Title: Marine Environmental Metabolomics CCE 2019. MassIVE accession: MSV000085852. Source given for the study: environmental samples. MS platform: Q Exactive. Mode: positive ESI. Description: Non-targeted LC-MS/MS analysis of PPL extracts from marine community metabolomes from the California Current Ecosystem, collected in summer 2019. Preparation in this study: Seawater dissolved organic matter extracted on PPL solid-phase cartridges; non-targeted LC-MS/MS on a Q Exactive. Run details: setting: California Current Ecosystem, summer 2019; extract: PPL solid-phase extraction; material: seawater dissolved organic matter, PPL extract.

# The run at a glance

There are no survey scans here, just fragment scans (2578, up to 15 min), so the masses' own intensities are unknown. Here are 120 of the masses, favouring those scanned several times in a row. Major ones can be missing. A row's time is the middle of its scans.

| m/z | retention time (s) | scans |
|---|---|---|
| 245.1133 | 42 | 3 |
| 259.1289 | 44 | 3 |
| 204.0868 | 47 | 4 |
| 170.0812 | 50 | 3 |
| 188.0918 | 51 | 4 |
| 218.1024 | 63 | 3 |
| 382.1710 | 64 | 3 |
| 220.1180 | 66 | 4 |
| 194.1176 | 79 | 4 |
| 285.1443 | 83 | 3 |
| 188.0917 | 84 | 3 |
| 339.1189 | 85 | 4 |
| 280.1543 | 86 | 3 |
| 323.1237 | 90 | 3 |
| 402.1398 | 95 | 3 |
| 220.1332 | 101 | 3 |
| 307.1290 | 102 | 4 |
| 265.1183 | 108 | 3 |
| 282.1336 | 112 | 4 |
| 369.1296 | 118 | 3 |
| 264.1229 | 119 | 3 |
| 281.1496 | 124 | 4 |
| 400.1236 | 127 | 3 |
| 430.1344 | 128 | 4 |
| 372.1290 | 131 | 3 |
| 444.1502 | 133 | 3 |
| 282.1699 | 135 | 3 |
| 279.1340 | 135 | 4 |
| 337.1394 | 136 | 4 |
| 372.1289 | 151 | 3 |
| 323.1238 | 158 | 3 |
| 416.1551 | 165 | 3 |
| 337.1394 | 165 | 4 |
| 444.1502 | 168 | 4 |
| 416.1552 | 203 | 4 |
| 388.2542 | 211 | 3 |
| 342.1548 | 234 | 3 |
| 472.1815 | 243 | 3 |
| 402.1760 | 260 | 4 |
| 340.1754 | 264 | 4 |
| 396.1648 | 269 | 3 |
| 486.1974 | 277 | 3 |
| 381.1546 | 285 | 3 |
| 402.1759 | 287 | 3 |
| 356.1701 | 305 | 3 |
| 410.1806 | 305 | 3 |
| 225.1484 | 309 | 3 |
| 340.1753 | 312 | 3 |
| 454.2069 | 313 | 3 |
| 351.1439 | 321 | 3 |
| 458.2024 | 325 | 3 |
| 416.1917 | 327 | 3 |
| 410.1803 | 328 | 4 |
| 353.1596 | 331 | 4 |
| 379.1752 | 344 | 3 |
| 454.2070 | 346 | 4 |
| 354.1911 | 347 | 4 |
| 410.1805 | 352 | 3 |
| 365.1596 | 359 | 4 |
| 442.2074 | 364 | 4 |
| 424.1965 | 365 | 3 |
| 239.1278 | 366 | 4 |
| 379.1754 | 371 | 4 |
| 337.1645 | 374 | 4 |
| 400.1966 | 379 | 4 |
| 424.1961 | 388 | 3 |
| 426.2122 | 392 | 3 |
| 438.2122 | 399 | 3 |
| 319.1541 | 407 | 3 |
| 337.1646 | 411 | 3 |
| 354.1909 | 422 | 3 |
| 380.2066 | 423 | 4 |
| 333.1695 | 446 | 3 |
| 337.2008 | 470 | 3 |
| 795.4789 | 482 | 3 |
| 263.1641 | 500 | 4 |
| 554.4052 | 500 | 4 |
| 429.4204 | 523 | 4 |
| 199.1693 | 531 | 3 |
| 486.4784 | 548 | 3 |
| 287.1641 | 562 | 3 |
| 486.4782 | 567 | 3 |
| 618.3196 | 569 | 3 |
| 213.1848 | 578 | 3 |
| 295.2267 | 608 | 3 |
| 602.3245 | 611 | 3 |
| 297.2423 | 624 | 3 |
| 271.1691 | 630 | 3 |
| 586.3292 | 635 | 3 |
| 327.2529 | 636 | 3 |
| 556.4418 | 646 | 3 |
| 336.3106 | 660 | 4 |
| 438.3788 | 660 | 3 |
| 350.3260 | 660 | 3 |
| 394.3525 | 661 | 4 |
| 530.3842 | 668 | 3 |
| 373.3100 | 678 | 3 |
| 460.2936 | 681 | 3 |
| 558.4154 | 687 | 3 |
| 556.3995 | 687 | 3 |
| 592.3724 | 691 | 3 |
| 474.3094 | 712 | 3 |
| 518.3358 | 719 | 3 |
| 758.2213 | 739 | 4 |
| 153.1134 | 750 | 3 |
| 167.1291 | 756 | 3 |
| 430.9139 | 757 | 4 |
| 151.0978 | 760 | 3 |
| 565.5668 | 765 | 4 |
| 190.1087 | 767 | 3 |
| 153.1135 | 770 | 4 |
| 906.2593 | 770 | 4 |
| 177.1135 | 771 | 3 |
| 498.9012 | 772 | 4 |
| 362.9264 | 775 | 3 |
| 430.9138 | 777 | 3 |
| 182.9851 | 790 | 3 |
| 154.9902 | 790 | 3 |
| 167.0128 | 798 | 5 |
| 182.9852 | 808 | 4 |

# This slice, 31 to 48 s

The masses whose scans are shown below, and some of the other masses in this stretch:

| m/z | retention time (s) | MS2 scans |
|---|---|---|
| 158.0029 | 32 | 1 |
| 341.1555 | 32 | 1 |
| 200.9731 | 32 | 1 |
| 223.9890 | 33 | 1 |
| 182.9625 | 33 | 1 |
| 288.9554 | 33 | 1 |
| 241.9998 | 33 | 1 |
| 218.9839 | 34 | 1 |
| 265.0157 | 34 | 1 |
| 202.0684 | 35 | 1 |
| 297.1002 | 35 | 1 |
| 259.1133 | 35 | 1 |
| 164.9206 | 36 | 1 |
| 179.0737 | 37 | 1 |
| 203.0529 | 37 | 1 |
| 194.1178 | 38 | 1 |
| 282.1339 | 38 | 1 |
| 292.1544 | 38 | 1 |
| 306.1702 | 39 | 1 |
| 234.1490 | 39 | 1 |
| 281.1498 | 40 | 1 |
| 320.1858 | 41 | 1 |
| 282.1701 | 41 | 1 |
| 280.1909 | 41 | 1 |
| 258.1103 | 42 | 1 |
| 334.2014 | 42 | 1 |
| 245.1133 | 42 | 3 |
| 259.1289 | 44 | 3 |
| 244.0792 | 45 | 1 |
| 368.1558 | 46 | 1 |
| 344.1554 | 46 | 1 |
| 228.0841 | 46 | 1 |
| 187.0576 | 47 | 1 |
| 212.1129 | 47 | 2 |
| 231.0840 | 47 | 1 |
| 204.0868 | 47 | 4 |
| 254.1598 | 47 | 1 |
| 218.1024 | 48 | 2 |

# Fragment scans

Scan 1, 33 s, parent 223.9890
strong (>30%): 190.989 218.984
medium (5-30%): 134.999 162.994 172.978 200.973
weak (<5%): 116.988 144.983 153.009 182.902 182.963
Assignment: Reads as metal adduct ion. Estimated probability 0.58.

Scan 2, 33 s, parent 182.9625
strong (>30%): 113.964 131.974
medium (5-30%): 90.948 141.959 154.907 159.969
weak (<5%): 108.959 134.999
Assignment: Reads as inorganic or metal-containing ion. Estimated probability 0.80.

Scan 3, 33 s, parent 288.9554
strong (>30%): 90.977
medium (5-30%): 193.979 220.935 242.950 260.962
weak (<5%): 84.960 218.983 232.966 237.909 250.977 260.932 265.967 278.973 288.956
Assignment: Reads as inorganic or metal-containing ion. Estimated probability 0.65.

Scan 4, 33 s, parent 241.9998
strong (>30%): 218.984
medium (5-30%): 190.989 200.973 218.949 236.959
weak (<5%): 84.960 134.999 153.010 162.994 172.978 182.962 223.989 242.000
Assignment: Reads as inorganic or metal-containing ion. Estimated probability 0.80.

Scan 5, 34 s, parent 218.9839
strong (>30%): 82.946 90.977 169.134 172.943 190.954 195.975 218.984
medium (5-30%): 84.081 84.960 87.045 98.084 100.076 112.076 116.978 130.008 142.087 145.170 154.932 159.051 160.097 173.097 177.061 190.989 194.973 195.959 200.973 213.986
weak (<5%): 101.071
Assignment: Reads as inorganic or metal-containing ion. This scan alone may not settle the call. Estimated probability 0.78.

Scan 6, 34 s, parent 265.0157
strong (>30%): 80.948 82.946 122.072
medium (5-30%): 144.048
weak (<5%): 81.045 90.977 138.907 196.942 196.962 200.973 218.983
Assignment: Reads as inorganic or metal-containing ion. Estimated probability 0.80.

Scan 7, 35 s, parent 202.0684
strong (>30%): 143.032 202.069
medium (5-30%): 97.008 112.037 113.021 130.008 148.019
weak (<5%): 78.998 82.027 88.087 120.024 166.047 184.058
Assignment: Tentatively Glucosamine, NC1C(O)OC(CO)C(O)C1O (C6H13NO5, [M+Na]+). Estimated probability 0.59. Likely class: Organooxygen compounds.
Fragment ions:
- 112.037: C3H7NNaO2+ (loss of C3H6O3)
- 113.021: C3H6NaO3+ (loss of C3H7NO2)
- 143.032: C4H8NaO4+ (loss of C2H5NO)
- 184.058: C6H11NNaO4+ (loss of H2O)
- 202.069: C6H13NNaO5+ (precursor)
Candidates for C6H13NO5 [M+Na]+, with the chance of each:
- Glucosamine, NC1C(O)OC(CO)C(O)C1O 0.59
- 2-amino-3,4,5,6-tetrahydroxyhexanal, NC(C=O)C(O)C(O)C(O)CO 0.10
- something else 0.31

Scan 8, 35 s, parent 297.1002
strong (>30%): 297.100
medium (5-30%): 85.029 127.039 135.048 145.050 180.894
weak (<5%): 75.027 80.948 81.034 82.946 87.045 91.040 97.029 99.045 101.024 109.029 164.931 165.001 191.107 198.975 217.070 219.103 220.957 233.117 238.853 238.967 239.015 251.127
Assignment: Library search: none. Tentative formulas, best first: C11H21O7S+, score 0.67. The first would be C11H20O7S as [M+H]+. Assuming C11H21O7S+: peaks explained: 165.001 C8H5O2S+, 145.050 C6H9O4+, 135.048 C5H11O2S+, 127.039 C6H7O3+, 109.029 C6H5O2+, 99.045 C5H7O2+, 97.029 C5H5O2+, 85.029 C4H5O2+, 81.034 C5H5O+. Precursor loses C6H10O5 to 135.048.

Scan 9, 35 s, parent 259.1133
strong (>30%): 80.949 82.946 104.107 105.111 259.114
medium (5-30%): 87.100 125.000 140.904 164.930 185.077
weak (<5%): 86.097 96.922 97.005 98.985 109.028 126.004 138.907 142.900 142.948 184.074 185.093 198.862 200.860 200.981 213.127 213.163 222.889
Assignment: Tentative composition C8H21NO6P+. The selected precursor is its M+1 isotope peak.

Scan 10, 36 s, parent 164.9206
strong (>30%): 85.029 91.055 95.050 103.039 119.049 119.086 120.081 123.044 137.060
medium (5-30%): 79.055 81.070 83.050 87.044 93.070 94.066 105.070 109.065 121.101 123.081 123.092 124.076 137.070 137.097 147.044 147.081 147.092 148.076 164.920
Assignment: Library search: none. No confident formula.

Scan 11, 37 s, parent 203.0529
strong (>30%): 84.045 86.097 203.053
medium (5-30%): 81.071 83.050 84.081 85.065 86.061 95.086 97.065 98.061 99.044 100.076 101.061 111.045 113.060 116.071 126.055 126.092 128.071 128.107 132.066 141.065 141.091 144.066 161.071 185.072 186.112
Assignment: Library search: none. No confident formula. By mass alone: 126.055 C6H8NO2+, 98.061 C5H8NO+, 84.045 C4H6NO+. Often a marker: 84.045 (glutamate or glutamine fragment); isomers are possible.

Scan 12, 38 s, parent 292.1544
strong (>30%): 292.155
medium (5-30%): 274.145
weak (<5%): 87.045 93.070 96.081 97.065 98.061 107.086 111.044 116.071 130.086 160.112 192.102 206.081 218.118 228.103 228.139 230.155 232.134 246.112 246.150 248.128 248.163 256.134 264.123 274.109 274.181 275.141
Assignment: Likely formula C16H21NO4 ([M+H]+, ion C16H22NO4+). Estimated probability 0.72.
Fragment ions:
- 87.045: C4H7O2+
- 93.070: C7H9+
- 96.081: C6H10N+
- 97.065: C6H9O+
- 98.061: C5H8NO+
- 107.086: C8H11+
- 111.044: C6H7O2+
- 116.071: C5H10NO2+
- 130.086: C6H12NO2+
- 160.112: C11H14N+
- 192.102: C11H14NO2+
- 206.081: C11H12NO3+ (loss of C5H10O)
- 218.118: C13H16NO2+ (loss of C3H6O2)
- 228.103: C14H14NO2+
- 228.139: C15H18NO+ (loss of CH2O2 + H2O)
- 230.155: C15H20NO+ (loss of CH2O3)
- 232.134: C14H18NO2+ (loss of C2H4O2)
- 246.150: C15H20NO2+ (loss of CH2O2)
- 248.128: C14H18NO3+ (loss of C2H4O)
- 256.134: C16H18NO2+ (loss of 2 H2O)
- 264.123: C14H18NO4+ (loss of C2H4)
- 274.145: C16H20NO3+ (loss of H2O)
- 292.155: C16H22NO4+ (precursor)

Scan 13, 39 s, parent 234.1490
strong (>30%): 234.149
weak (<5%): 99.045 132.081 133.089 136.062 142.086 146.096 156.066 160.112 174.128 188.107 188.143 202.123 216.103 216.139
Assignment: The ion is C14H20NO2+. Estimated probability 1.00.
Fragment ions:
- 99.045: C5H7O2+
- 132.081: C9H10N+
- 142.086: C7H12NO2+ (loss of C7H8)
- 146.096: C10H12N+ (loss of C4H8O2)
- 160.112: C11H14N+ (loss of C3H6O2)
- 174.128: C12H16N+ (loss of C2H4O2)
- 188.107: C12H14NO+ (loss of C2H6O)
- 188.143: C13H18N+ (loss of CH2O2)
- 202.123: C13H16NO+ (loss of CH4O)
- 216.139: C14H18NO+ (loss of H2O)
- 234.149: C14H20NO2+ (precursor)

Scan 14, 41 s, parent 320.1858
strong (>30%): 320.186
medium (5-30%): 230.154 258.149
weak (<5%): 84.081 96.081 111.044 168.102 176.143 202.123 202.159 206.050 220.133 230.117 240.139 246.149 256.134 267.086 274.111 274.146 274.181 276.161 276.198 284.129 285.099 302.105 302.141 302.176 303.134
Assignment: Tentative composition C18H26NO4+. Estimated probability 0.85.
Fragment ions:
- 84.081: C5H10N+
- 96.081: C6H10N+
- 111.044: C6H7O2+
- 168.102: C9H14NO2+
- 176.143: C12H18N+
- 202.123: C13H16NO+
- 202.159: C14H20N+
- 220.133: C13H18NO2+
- 230.117: C14H16NO2+ (loss of C4H10O2)
- 230.154: C15H20NO+ (loss of C3H6O3)
- 240.139: C16H18NO+
- 246.149: C15H20NO2+ (loss of C3H6O2)
- 256.134: C16H18NO2+
- 258.149: C16H20NO2+ (loss of C2H6O2)
- 274.181: C17H24NO2+ (loss of CH2O2)
- 276.161: C16H22NO3+ (loss of C2H4O)
- 276.198: C17H26NO2+ (loss of CO2)
- 302.176: C18H24NO3+ (loss of H2O)
- 320.186: C18H26NO4+ (precursor)

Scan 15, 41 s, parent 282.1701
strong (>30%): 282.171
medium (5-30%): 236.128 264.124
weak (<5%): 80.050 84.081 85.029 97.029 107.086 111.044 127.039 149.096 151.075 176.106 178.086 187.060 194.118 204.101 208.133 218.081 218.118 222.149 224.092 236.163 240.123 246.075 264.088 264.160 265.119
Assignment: Likely formula C15H23NO4 ([M+H]+, ion C15H24NO4+). Estimated probability 0.71.
Fragment ions:
- 80.050: C5H6N+
- 84.081: C5H10N+
- 85.029: C4H5O2+
- 97.029: C5H5O2+
- 107.086: C8H11+
- 111.044: C6H7O2+
- 127.039: C6H7O3+
- 149.096: C10H13O+
- 151.075: C9H11O2+
- 178.086: C10H12NO2+
- 194.118: C11H16NO2+ (loss of C4H8O2)
- 208.133: C12H18NO2+ (loss of C3H6O2)
- 218.118: C13H16NO2+
- 222.149: C13H20NO2+ (loss of C2H4O2)
- 224.092: C11H14NO4+ (loss of C4H10)
- 236.128: C13H18NO3+ (loss of C2H6O)
- 240.123: C12H18NO4+ (loss of C3H6)
- 264.160: C15H22NO3+ (loss of H2O)
- 282.171: C15H24NO4+ (precursor)

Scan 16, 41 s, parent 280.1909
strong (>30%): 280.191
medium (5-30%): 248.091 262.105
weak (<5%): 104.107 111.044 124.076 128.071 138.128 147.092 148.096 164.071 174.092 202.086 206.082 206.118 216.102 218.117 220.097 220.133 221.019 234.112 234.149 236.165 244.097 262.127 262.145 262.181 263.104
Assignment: The ion is C16H26NO3+. This ion alone may not settle the call.

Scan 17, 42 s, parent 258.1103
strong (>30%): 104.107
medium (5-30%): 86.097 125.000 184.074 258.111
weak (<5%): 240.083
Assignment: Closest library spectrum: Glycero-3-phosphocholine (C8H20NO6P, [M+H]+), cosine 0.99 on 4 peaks; too weak to name it. Tentative formulas, best first: C8H21NO6P+, score 0.61; C10H21KNO4+, score 0.10. Assuming C8H21NO6P+: fragments: 184.074 C5H15NO4P+, 125.000 C2H6O4P+, 104.107 C5H14NO+, 86.097 C5H12N+.

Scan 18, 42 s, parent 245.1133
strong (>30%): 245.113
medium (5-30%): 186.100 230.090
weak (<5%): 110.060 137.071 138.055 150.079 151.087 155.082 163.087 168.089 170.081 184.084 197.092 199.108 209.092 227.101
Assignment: Likely Palythine, COC1=C(NCC(=O)O)CC(O)(CO)CC1=N (C10H16N2O5, [M+H]+). Estimated probability 0.79. Likely class: Carboxylic acids and derivatives.
Fragment ions:
- 137.071: C7H9N2O+
- 151.087: C8H11N2O+ (loss of C2H6O4)
- 197.092: C9H13N2O3+ (loss of CH4O2)
- 199.108: C9H15N2O3+ (loss of CH2O2)
- 209.092: C10H13N2O3+ (loss of 2 H2O)
- 230.090: C9H14N2O5+•
- 245.113: C10H17N2O5+ (precursor)
Candidates for C10H16N2O5 [M+H]+, with the chance of each:
- Palythine, COC1=C(NCC(=O)O)CC(O)(CO)CC1=N 0.79
- something else 0.21

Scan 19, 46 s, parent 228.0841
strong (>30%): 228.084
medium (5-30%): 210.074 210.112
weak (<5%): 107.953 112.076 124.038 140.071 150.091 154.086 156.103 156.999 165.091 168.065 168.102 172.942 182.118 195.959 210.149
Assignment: Tentative composition C8H15NNaO5+. Estimated probability 0.70.
Fragment ions:
- 112.076: C6H10NO+
- 124.038: C4H7NNaO2+
- 140.071: C7H10NO2+
- 154.086: C8H12NO2+
- 168.065: C8H10NO3+
- 210.074: C8H13NNaO4+ (loss of H2O)
- 228.084: C8H15NNaO5+ (precursor)

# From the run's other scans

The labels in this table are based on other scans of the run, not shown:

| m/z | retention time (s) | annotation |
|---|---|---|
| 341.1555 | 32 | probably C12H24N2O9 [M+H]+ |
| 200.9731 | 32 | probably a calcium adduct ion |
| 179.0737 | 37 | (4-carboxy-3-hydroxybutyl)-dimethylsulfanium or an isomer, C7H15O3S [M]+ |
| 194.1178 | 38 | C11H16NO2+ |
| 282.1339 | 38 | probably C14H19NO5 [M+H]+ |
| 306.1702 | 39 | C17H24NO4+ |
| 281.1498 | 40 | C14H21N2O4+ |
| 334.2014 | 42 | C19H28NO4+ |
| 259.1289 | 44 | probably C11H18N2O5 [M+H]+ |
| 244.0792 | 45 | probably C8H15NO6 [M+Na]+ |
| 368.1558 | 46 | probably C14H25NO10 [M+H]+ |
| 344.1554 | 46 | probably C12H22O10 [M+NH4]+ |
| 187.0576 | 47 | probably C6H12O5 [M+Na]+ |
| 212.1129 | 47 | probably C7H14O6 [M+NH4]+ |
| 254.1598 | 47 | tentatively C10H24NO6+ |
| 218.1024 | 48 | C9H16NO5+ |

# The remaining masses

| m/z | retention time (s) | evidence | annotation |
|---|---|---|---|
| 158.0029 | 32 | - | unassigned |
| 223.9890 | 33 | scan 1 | probably a metal adduct ion |
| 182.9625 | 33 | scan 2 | probably an inorganic or metal-containing ion |
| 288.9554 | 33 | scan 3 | probably an inorganic or metal-containing ion |
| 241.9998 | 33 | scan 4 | probably an inorganic or metal-containing ion |
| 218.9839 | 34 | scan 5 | probably an inorganic or metal-containing ion |
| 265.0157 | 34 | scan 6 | probably an inorganic or metal-containing ion |
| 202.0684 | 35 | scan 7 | tentatively Glucosamine, C6H13NO5 [M+Na]+ |
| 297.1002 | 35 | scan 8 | unassigned |
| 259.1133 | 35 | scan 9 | perhaps an isotope peak of C8H21NO6P+ |
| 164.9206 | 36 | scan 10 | unassigned |
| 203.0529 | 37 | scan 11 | unassigned |
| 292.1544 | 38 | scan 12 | probably C16H21NO4 [M+H]+ |
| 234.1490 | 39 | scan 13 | C14H20NO2+ |
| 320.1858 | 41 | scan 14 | tentatively C18H26NO4+ |
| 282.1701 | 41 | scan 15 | probably C15H23NO4 [M+H]+ |
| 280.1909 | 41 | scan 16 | probably C16H26NO3+ |
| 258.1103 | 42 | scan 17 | unassigned |
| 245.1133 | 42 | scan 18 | likely Palythine, C10H16N2O5 [M+H]+ |
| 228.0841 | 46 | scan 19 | tentatively C8H15NNaO5+ |
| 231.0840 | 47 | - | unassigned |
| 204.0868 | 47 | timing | probably [M+H-H2O]+ of the molecule that gives 244.0792 (C8H15NO6) |

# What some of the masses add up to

- At 45 s, 2 masses probably come from one molecule, C8H15NO6: 244.0792 [M+Na]+ and 204.0868 [M+H-H2O]+.